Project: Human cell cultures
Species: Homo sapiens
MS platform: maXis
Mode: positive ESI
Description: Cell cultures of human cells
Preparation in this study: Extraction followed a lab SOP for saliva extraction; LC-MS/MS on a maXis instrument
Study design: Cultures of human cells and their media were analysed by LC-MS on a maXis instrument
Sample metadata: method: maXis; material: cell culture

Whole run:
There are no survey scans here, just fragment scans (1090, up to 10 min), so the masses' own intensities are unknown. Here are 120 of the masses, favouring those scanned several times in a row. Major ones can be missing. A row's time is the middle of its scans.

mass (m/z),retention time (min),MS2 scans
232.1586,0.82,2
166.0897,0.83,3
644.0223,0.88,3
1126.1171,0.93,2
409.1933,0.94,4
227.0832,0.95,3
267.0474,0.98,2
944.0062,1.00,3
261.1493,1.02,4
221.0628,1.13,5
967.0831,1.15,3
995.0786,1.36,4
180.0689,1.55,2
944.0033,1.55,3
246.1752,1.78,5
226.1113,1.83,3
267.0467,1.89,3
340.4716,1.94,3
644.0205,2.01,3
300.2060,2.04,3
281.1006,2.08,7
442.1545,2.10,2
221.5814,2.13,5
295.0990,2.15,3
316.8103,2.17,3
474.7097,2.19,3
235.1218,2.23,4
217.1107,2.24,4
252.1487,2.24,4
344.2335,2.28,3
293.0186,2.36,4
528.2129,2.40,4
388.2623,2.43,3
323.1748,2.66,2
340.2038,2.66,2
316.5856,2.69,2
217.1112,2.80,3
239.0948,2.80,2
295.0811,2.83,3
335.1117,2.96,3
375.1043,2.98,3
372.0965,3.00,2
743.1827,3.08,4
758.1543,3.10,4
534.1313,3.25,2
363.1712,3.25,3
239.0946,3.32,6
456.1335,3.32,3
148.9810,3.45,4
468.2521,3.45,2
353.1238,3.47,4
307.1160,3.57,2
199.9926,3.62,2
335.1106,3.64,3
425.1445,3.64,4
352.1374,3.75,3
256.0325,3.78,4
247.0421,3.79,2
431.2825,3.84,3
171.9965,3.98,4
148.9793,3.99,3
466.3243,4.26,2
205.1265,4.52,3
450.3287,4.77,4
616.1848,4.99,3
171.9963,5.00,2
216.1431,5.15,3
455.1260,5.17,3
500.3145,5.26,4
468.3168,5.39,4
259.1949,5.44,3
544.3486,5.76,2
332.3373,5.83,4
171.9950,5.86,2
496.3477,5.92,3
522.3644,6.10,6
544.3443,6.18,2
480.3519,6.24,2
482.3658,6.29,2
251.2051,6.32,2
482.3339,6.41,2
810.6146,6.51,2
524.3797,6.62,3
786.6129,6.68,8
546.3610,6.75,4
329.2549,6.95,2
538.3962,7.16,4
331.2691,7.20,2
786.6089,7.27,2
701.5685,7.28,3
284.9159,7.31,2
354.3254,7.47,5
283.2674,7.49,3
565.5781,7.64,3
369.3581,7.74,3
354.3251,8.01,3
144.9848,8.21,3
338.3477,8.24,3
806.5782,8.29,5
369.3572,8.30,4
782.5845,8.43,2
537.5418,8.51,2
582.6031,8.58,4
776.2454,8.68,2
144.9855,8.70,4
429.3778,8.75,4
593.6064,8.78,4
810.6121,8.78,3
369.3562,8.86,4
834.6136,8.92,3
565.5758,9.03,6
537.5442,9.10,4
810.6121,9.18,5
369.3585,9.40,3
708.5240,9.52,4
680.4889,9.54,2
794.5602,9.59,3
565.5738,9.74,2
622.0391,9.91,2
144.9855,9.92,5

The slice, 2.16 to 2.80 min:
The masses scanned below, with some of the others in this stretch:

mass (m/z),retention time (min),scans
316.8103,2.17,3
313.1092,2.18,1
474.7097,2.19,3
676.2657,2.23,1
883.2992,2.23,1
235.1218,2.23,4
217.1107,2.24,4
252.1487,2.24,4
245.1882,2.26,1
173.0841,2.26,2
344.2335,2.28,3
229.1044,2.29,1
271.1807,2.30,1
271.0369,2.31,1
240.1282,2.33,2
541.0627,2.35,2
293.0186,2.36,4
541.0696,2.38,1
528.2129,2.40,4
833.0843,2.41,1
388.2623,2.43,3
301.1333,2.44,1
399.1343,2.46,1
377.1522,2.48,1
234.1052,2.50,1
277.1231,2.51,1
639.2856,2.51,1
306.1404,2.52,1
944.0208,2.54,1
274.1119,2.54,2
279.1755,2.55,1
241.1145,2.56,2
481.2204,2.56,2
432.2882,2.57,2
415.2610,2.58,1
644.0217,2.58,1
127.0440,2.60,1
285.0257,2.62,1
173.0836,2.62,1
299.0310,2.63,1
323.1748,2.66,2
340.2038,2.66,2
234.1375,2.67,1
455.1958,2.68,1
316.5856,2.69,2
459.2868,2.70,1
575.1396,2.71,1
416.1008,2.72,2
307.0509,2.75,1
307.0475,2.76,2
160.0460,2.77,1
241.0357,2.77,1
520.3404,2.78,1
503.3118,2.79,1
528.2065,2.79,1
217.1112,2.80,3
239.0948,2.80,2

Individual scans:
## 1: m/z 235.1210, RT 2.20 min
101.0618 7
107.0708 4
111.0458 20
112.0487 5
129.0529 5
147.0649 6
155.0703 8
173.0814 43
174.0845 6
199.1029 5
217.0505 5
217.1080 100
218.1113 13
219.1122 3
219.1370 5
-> Tentative composition C10H19O6+. This scan alone may not settle the call. (p = 0.89).
Assigned peaks: 101.0618 = C5H9O2+; 111.0458 = C6H7O2+; 147.0649 = C6H11O4+ (C4H8O2 lost); 155.0703 = C8H11O3+; 173.0814 = C8H13O4+ (C2H6O2 lost); 217.1080 = C10H17O5+ (H2O lost)

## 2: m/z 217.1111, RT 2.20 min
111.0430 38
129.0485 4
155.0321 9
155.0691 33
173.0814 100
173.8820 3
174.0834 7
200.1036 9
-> Tentative composition C10H17O5+. This scan alone may not settle the call. (p = 0.72).
Candidates, with the chance of each: 0.42 Lactone G (AA-DEG), O=C1CCCCC(=O)OCCOCCO1 as [M+H]+; 0.05 bis(2-hydroxyethyl) hexanedioate, O=C(CCCCC(=O)OCCO)OCCO as [M+H-H2O]+; 0.04 6-[2-(2-hydroxyethoxy)ethoxy]-6-oxohexanoic acid, O=C(O)CCCCC(=O)OCCOCCO as [M+H-H2O]+; 0.49 not listed
Assigned peaks: 111.0430 = C6H7O2+; 173.0814 = C8H13O4+ (C2H4O lost)

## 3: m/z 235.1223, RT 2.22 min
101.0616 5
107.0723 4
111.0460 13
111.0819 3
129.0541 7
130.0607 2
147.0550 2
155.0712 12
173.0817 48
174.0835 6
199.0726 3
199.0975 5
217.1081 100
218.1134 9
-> Tentative formulas, best first: C11H15N4O2+, score 0.70. Under C11H15N4O2+: assigned product ions: 217.1081 C11H13N4O+, 199.0975 C11H11N4+, 173.0817 C9H9N4+, 111.0460 C6H7O2+, 101.0616 C5H9O2+.

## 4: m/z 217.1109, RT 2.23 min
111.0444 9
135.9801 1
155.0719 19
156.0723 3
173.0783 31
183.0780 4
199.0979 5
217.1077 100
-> Tentative composition C10H17O5+. This scan alone may not settle the call.

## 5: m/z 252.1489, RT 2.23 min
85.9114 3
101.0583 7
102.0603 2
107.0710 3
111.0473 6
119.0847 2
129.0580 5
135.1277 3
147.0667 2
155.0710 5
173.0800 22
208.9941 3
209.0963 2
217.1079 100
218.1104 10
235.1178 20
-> Tentative composition C10H22NO6+. Another ion of the same compound would help confirm this. (p = 0.56).
Assigned peaks: 155.0710 = C8H11O3+; 173.0800 = C8H13O4+; 217.1079 = C10H17O5+ (H2O + NH3 lost); 235.1178 = C10H19O6+ (NH3 lost)

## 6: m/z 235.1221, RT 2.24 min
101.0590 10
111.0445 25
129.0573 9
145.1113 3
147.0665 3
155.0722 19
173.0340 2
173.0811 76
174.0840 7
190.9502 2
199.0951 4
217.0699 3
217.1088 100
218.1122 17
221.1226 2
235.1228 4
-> Tentatively 6-[2-(2-hydroxyethoxy)ethoxy]-6-oxohexanoic acid, O=C(O)CCCCC(=O)OCCOCCO (C10H18O6, [M+H]+). (p = 0.51).
Candidates for C10H18O6 [M+H]+, with the chance of each: 0.51 6-[2-(2-hydroxyethoxy)ethoxy]-6-oxohexanoic acid, O=C(O)CCCCC(=O)OCCOCCO; 0.18 bis(2-hydroxyethyl) hexanedioate, O=C(CCCCC(=O)OCCO)OCCO; 0.31 not listed
Assigned peaks: 101.0590 = C5H9O2+; 111.0445 = C6H7O2+; 155.0722 = C8H11O3+; 173.0811 = C8H13O4+ (C2H6O2 lost); 199.0951 = C10H15O4+ (2 H2O lost); 217.1088 = C10H17O5+ (H2O lost)

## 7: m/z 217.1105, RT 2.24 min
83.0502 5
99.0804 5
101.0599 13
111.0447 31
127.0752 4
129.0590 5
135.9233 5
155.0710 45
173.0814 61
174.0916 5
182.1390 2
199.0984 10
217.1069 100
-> Comes out with scan 6, and the two masses fit one molecule, C10H18O6, as [M+H]+ there and [M+H-H2O]+ here. Without that clue: Tentatively Lactone G (AA-DEG), O=C1CCCCC(=O)OCCOCCO1 (C10H16O5, [M+H]+). This scan alone may not settle the call. (p = 0.55).
Candidates, with the chance of each: 0.55 Lactone G (AA-DEG), O=C1CCCCC(=O)OCCOCCO1 as [M+H]+; 0.05 bis(2-hydroxyethyl) hexanedioate, O=C(CCCCC(=O)OCCO)OCCO as [M+H-H2O]+; 0.04 6-[2-(2-hydroxyethoxy)ethoxy]-6-oxohexanoic acid, O=C(O)CCCCC(=O)OCCOCCO as [M+H-H2O]+; 0.36 not listed
Assigned peaks: 83.0502 = C5H7O+; 99.0804 = C6H11O+; 101.0599 = C5H9O2+; 111.0447 = C6H7O2+; 127.0752 = C7H11O2+ (C3H6O3 lost); 155.0710 = C8H11O3+ (C2H6O2 lost); 173.0814 = C8H13O4+ (C2H4O lost); 199.0984 = C10H15O4+ (H2O lost); 217.1069 = C10H17O5+ (precursor)

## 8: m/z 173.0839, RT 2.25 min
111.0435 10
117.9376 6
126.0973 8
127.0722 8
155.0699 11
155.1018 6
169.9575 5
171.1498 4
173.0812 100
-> Composition C8H13O4+; not identified further. May be an in-source fragment.

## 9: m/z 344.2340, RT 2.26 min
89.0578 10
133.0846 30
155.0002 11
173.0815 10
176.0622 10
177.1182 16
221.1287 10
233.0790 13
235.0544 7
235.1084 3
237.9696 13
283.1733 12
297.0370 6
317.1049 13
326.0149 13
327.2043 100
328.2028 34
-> Tentative composition C14H34NO8+. This scan alone may not settle the call.

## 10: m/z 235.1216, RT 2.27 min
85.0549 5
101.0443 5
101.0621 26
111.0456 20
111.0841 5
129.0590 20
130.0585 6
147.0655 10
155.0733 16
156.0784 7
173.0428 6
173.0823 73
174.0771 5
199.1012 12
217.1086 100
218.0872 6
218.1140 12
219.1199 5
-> Ion C10H19O6+, likely [M+H]+ of C10H18O6; structure open. This scan alone may not settle the call. (p = 0.89).
Candidates for C10H18O6 [M+H]+, with the chance of each: 0.21 bis(2-hydroxyethyl) hexanedioate, O=C(CCCCC(=O)OCCO)OCCO; 0.11 6-[2-(2-hydroxyethoxy)ethoxy]-6-oxohexanoic acid, O=C(O)CCCCC(=O)OCCOCCO; 0.68 not listed
Assigned peaks: 111.0456 = C6H7O2+; 147.0655 = C6H11O4+ (C4H8O2 lost); 173.0823 = C8H13O4+ (C2H6O2 lost); 217.1086 = C10H17O5+ (H2O lost)

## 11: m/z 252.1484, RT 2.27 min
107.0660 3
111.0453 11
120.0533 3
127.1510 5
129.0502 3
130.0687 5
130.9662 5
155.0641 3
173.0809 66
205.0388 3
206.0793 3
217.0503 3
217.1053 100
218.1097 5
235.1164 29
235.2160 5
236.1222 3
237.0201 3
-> Comes out with scan 6, and the two masses fit one molecule, C10H18O6, as [M+H]+ there and [M+NH4]+ here. That would make the ion C10H22NO6+.
Assigned peaks: 111.0453 = C6H7O2+; 173.0809 = C8H13O4+; 235.1164 = C10H19O6+ (NH3 lost)

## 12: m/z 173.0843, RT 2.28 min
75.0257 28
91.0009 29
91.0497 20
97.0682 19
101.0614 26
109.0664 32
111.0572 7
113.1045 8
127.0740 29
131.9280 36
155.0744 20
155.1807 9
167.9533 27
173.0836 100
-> Losses from the precursor: H2O to 155.0744, CH2O2 + H2O to 109.0664.

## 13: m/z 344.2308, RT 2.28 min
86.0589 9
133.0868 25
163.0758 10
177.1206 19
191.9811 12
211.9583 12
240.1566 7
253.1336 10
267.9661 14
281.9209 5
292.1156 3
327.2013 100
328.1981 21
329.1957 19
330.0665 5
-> Composition C14H34NO8+; not identified further. (p = 0.98). Likely class: Organooxygen compounds. This scan alone may not settle the call.
Assigned peaks: 133.0868 = C6H13O3+; 163.0758 = C10H11O2+; 327.2013 = C14H31O8+ (NH3 lost); 328.1981 = C13H30NO8+ (CH4 lost)

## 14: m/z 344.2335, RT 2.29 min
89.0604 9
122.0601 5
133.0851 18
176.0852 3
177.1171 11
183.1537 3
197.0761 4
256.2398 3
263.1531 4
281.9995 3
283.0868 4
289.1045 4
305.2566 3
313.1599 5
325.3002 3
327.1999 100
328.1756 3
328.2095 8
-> [M+NH4]+ of C14H30O8, probably heptaethylene glycol, OCCOCCOCCOCCOCCOCCOCCO. (p = 0.87). Likely class: Organooxygen compounds. This scan alone may not settle the call.
Candidates for C14H30O8 [M+NH4]+, with the chance of each: 0.87 heptaethylene glycol, OCCOCCOCCOCCOCCOCCOCCO; 0.13 not listed
Assigned peaks: 89.0604 = C4H9O2+; 133.0851 = C6H13O3+; 327.1999 = C14H31O8+ (NH3 lost)

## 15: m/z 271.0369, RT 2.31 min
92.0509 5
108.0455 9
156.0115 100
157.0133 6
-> [M+H]+ of C9H10N4O2S2, probably sulfamethizole, Cc1nnc(NS(=O)(=O)c2ccc(N)cc2)s1. (p = 0.71).
Candidates for C9H10N4O2S2 [M+H]+, with the chance of each: 0.71 sulfamethizole, Cc1nnc(NS(=O)(=O)c2ccc(N)cc2)s1; 0.29 not listed
Assigned peaks: 92.0509 = C6H6N+; 108.0455 = C6H6NO+; 156.0115 = C6H6NO2S+

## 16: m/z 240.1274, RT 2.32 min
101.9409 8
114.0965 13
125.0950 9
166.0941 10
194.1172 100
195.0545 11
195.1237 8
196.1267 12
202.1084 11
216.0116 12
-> Tentative composition C12H18NO4+. This scan alone may not settle the call. (p = 0.69).
Assigned peaks: 125.0950 = C8H13O+; 194.1172 = C11H16NO2+ (CH2O2 lost); 202.1084 = C9H16NO4+ (C3H2 lost)

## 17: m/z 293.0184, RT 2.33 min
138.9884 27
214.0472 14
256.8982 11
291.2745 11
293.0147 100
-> Elutes with scan 15, and the two masses fit one molecule, C9H10N4O2S2, as [M+H]+ there and [M+Na]+ here. Tentatively sulfamethizole, Cc1nnc(NS(=O)(=O)c2ccc(N)cc2)s1 (C9H10N4O2S2, [M+Na]+). Another ion of the same compound would help confirm this. (p = 0.66).
Assigned peaks: 138.9884 = C3H7O2S2+; 293.0147 = C9H10N4NaO2S2+ (precursor)

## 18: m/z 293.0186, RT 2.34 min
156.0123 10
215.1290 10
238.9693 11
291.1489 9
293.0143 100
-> Elutes with scan 15, and the two masses fit one molecule, C9H10N4O2S2, as [M+H]+ there and [M+Na]+ here. The ion is then C9H10N4NaO2S2+.

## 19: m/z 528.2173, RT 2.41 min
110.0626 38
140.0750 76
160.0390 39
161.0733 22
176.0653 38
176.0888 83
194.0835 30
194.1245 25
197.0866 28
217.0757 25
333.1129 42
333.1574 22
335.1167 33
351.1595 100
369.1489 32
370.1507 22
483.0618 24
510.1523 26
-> Not annotated.

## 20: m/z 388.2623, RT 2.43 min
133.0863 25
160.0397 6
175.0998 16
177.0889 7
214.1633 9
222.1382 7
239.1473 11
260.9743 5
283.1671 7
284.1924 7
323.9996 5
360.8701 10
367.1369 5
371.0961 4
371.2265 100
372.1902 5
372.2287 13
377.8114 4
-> Tentative composition C17H34N5O5+. The call may need more than this one scan. (p = 0.54).
Assigned peaks: 160.0397 = C9H6NO2+; 177.0889 = C6H13N2O4+; 283.1671 = C14H23N2O4+; 284.1924 = C9H26N5O5+; 371.2265 = C17H31N4O5+ (NH3 lost)

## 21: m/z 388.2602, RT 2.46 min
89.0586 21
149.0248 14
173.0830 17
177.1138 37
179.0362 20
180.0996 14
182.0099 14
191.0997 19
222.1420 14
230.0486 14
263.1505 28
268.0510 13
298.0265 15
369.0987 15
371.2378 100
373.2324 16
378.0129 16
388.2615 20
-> Tentative composition C16H38NO9+. This scan alone may not settle the call.

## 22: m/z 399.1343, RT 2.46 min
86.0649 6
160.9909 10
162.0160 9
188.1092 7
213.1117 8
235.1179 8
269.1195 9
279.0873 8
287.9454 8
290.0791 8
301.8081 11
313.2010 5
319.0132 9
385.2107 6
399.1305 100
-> Tentative composition C17H20N4NaO6+. Another ion of the same compound would help confirm this. (p = 0.62).
Assigned peaks: 188.1092 = C12H14NO+; 399.1305 = C17H20N4NaO6+ (precursor)

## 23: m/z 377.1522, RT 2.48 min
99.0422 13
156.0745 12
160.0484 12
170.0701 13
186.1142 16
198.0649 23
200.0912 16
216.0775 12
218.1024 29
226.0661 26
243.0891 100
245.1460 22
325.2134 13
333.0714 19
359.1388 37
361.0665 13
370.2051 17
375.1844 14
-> [M+H]+ of C17H20N4O6; a weak lead is Riboflavin, Cc1cc2nc3c(=O)[nH]c(=O)nc-3n(CC(O)C(O)C(O)CO)c2cc1C or something close to it. (p = 0.57). Likely class: Pteridines and derivatives.
Candidates for C17H20N4O6 [M+H]+, with the chance of each: 0.33 Riboflavin, Cc1cc2nc3c(=O)[nH]c(=O)nc-3n(CC(O)C(O)C(O)CO)c2cc1C; 0.67 not listed
Assigned peaks: 186.1142 = C9H16NO3+; 216.0775 = C11H10N3O2+; 218.1024 = C9H16NO5+; 359.1388 = C17H19N4O5+ (H2O lost)

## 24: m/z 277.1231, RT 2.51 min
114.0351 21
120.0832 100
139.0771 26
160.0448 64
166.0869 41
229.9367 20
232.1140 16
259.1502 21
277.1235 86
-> Tentative formulas, best first: C11H21N2O4S+, score 0.42.

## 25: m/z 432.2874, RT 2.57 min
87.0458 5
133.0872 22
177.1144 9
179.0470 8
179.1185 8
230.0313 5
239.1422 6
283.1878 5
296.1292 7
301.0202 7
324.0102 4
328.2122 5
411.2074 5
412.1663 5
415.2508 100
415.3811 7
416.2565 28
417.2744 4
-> Tentative composition C18H42NO10+. This scan alone may not settle the call.

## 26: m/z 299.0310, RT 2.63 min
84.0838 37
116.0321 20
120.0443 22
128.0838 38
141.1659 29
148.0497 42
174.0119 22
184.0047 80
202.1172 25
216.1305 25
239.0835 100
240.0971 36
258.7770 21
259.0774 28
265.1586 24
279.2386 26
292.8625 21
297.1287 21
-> Tentative composition C10H11N4O3S2+. This scan alone may not settle the call.

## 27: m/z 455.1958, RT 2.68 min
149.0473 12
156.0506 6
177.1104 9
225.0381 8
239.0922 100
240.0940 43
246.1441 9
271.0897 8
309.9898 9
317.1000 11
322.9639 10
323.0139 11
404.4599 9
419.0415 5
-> [2M+Na]+ of C10H16O5, probably Lactone G (AA-DEG), O=C1CCCCC(=O)OCCOCCO1. Another ion of the same compound would help confirm this. (p = 0.77).
Assigned peaks: 317.1000 = C17H17O6+

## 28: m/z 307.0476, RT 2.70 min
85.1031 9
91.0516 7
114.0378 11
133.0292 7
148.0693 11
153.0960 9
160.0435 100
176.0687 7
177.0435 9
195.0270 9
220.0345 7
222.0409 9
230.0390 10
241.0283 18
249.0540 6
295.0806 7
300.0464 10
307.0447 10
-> Fragments with one fitting formula: 85.1031 C6H13+. Tentative formulas, best first: C12H11ClF3N2O2+, score 0.10.

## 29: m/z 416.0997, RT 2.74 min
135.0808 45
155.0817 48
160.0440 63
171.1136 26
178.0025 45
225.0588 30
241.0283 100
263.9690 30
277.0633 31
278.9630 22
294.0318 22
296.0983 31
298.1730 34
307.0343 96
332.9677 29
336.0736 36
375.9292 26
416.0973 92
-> No confident match or formula.

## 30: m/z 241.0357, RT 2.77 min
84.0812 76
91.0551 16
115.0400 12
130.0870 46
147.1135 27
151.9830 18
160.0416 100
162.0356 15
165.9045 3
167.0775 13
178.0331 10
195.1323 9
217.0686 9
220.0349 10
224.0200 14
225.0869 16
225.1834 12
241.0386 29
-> Fragments with one fitting formula: 91.0551 C7H7+. Commonly read as 91.0551 (benzyl or tropylium), though other structures fit.

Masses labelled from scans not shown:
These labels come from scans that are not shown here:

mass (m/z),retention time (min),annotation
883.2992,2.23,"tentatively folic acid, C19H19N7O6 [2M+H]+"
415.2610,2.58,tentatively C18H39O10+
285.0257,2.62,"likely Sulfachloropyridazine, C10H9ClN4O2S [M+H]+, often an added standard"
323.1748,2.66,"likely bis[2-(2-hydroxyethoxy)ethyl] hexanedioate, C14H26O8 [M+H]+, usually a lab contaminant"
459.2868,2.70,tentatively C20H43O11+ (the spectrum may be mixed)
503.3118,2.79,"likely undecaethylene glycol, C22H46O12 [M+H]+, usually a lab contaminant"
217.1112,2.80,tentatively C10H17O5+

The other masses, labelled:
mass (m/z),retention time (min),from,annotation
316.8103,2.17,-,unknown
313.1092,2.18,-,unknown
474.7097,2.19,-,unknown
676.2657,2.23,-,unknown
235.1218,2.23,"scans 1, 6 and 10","tentatively 6-[2-(2-hydroxyethoxy)ethoxy]-6-oxohexanoic acid, C10H18O6 [M+H]+, usually a lab contaminant"
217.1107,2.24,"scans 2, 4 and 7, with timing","tentatively Lactone G (AA-DEG), C10H16O5 [M+H]+, usually a lab contaminant, though it may just be [M+H-H2O]+ of the molecule that gives 235.1218 (C10H18O6), usually a lab contaminant"
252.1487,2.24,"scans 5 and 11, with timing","probably [M+NH4]+ of the molecule that gives 235.1218 (C10H18O6), usually a lab contaminant"
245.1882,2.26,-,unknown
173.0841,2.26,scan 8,probably C8H13O4+
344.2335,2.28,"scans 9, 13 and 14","likely heptaethylene glycol, C14H30O8 [M+NH4]+, usually a lab contaminant"
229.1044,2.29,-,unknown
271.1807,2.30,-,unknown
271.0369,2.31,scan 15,"likely sulfamethizole, C9H10N4O2S2 [M+H]+, often an added standard"
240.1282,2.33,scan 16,tentatively C12H18NO4+
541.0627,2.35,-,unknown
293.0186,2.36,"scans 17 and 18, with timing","probably [M+Na]+ of the molecule that gives 271.0369 (likely sulfamethizole), often an added standard"
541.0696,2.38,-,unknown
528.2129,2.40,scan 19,unknown
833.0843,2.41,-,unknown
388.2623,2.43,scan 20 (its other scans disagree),tentatively C17H34N5O5+
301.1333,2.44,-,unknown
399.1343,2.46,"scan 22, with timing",probably [M+Na]+ of the molecule that gives 377.1522 (tentatively Riboflavin or an isomer)
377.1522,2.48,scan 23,"tentatively Riboflavin or an isomer, C17H20N4O6 [M+H]+"
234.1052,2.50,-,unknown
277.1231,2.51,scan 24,unknown
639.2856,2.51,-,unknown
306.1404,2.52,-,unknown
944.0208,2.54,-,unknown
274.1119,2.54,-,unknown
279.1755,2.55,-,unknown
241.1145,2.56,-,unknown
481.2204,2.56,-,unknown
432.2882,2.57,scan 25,tentatively C18H42NO10+
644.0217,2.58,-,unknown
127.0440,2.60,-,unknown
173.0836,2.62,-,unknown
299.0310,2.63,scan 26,tentatively C10H11N4O3S2+
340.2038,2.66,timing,"probably [M+NH4]+ of the molecule that gives 323.1748 (likely bis[2-(2-hydroxyethoxy)ethyl] hexanedioate), usually a lab contaminant"
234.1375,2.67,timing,"probably [M+NH4]+ of the molecule that gives 455.1958 (likely Lactone G (AA-DEG)), usually a lab contaminant"
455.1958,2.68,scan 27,"likely Lactone G (AA-DEG), C10H16O5 [2M+Na]+, usually a lab contaminant"
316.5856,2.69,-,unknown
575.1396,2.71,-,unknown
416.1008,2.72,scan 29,unknown
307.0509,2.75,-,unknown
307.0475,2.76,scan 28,unknown
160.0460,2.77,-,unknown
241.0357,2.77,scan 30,unknown
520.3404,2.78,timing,"probably [M+NH4]+ of the molecule that gives 503.3118 (likely undecaethylene glycol), usually a lab contaminant"
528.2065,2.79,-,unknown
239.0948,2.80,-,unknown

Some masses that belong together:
- At 2.23 min, 2 masses probably come from one molecule, tentatively 6-[2-(2-hydroxyethoxy)ethoxy]-6-oxohexanoic acid (C10H18O6), usually a lab contaminant: 235.1218 [M+H]+ and 252.1487 [M+NH4]+.
- At 2.31 min, 2 masses probably come from one molecule, likely sulfamethizole (C9H10N4O2S2), often an added standard: 271.0369 [M+H]+ and 293.0186 [M+Na]+.
- At 2.48 min, 2 masses probably come from one molecule, tentatively Riboflavin or an isomer (C17H20N4O6): 377.1522 [M+H]+ and 399.1343 [M+Na]+.
- At 2.66 min, 2 masses probably come from one molecule, likely bis[2-(2-hydroxyethoxy)ethyl] hexanedioate (C14H26O8), usually a lab contaminant: 323.1748 [M+H]+ and 340.2038 [M+NH4]+.
- At 2.68 min, 2 masses probably come from one molecule, likely Lactone G (AA-DEG) (C10H16O5), usually a lab contaminant: 455.1958 [2M+Na]+ and 234.1375 [M+NH4]+.
- At 2.79 min, 2 masses probably come from one molecule, likely undecaethylene glycol (C22H46O12), usually a lab contaminant: 503.3118 [M+H]+ and 520.3404 [M+NH4]+.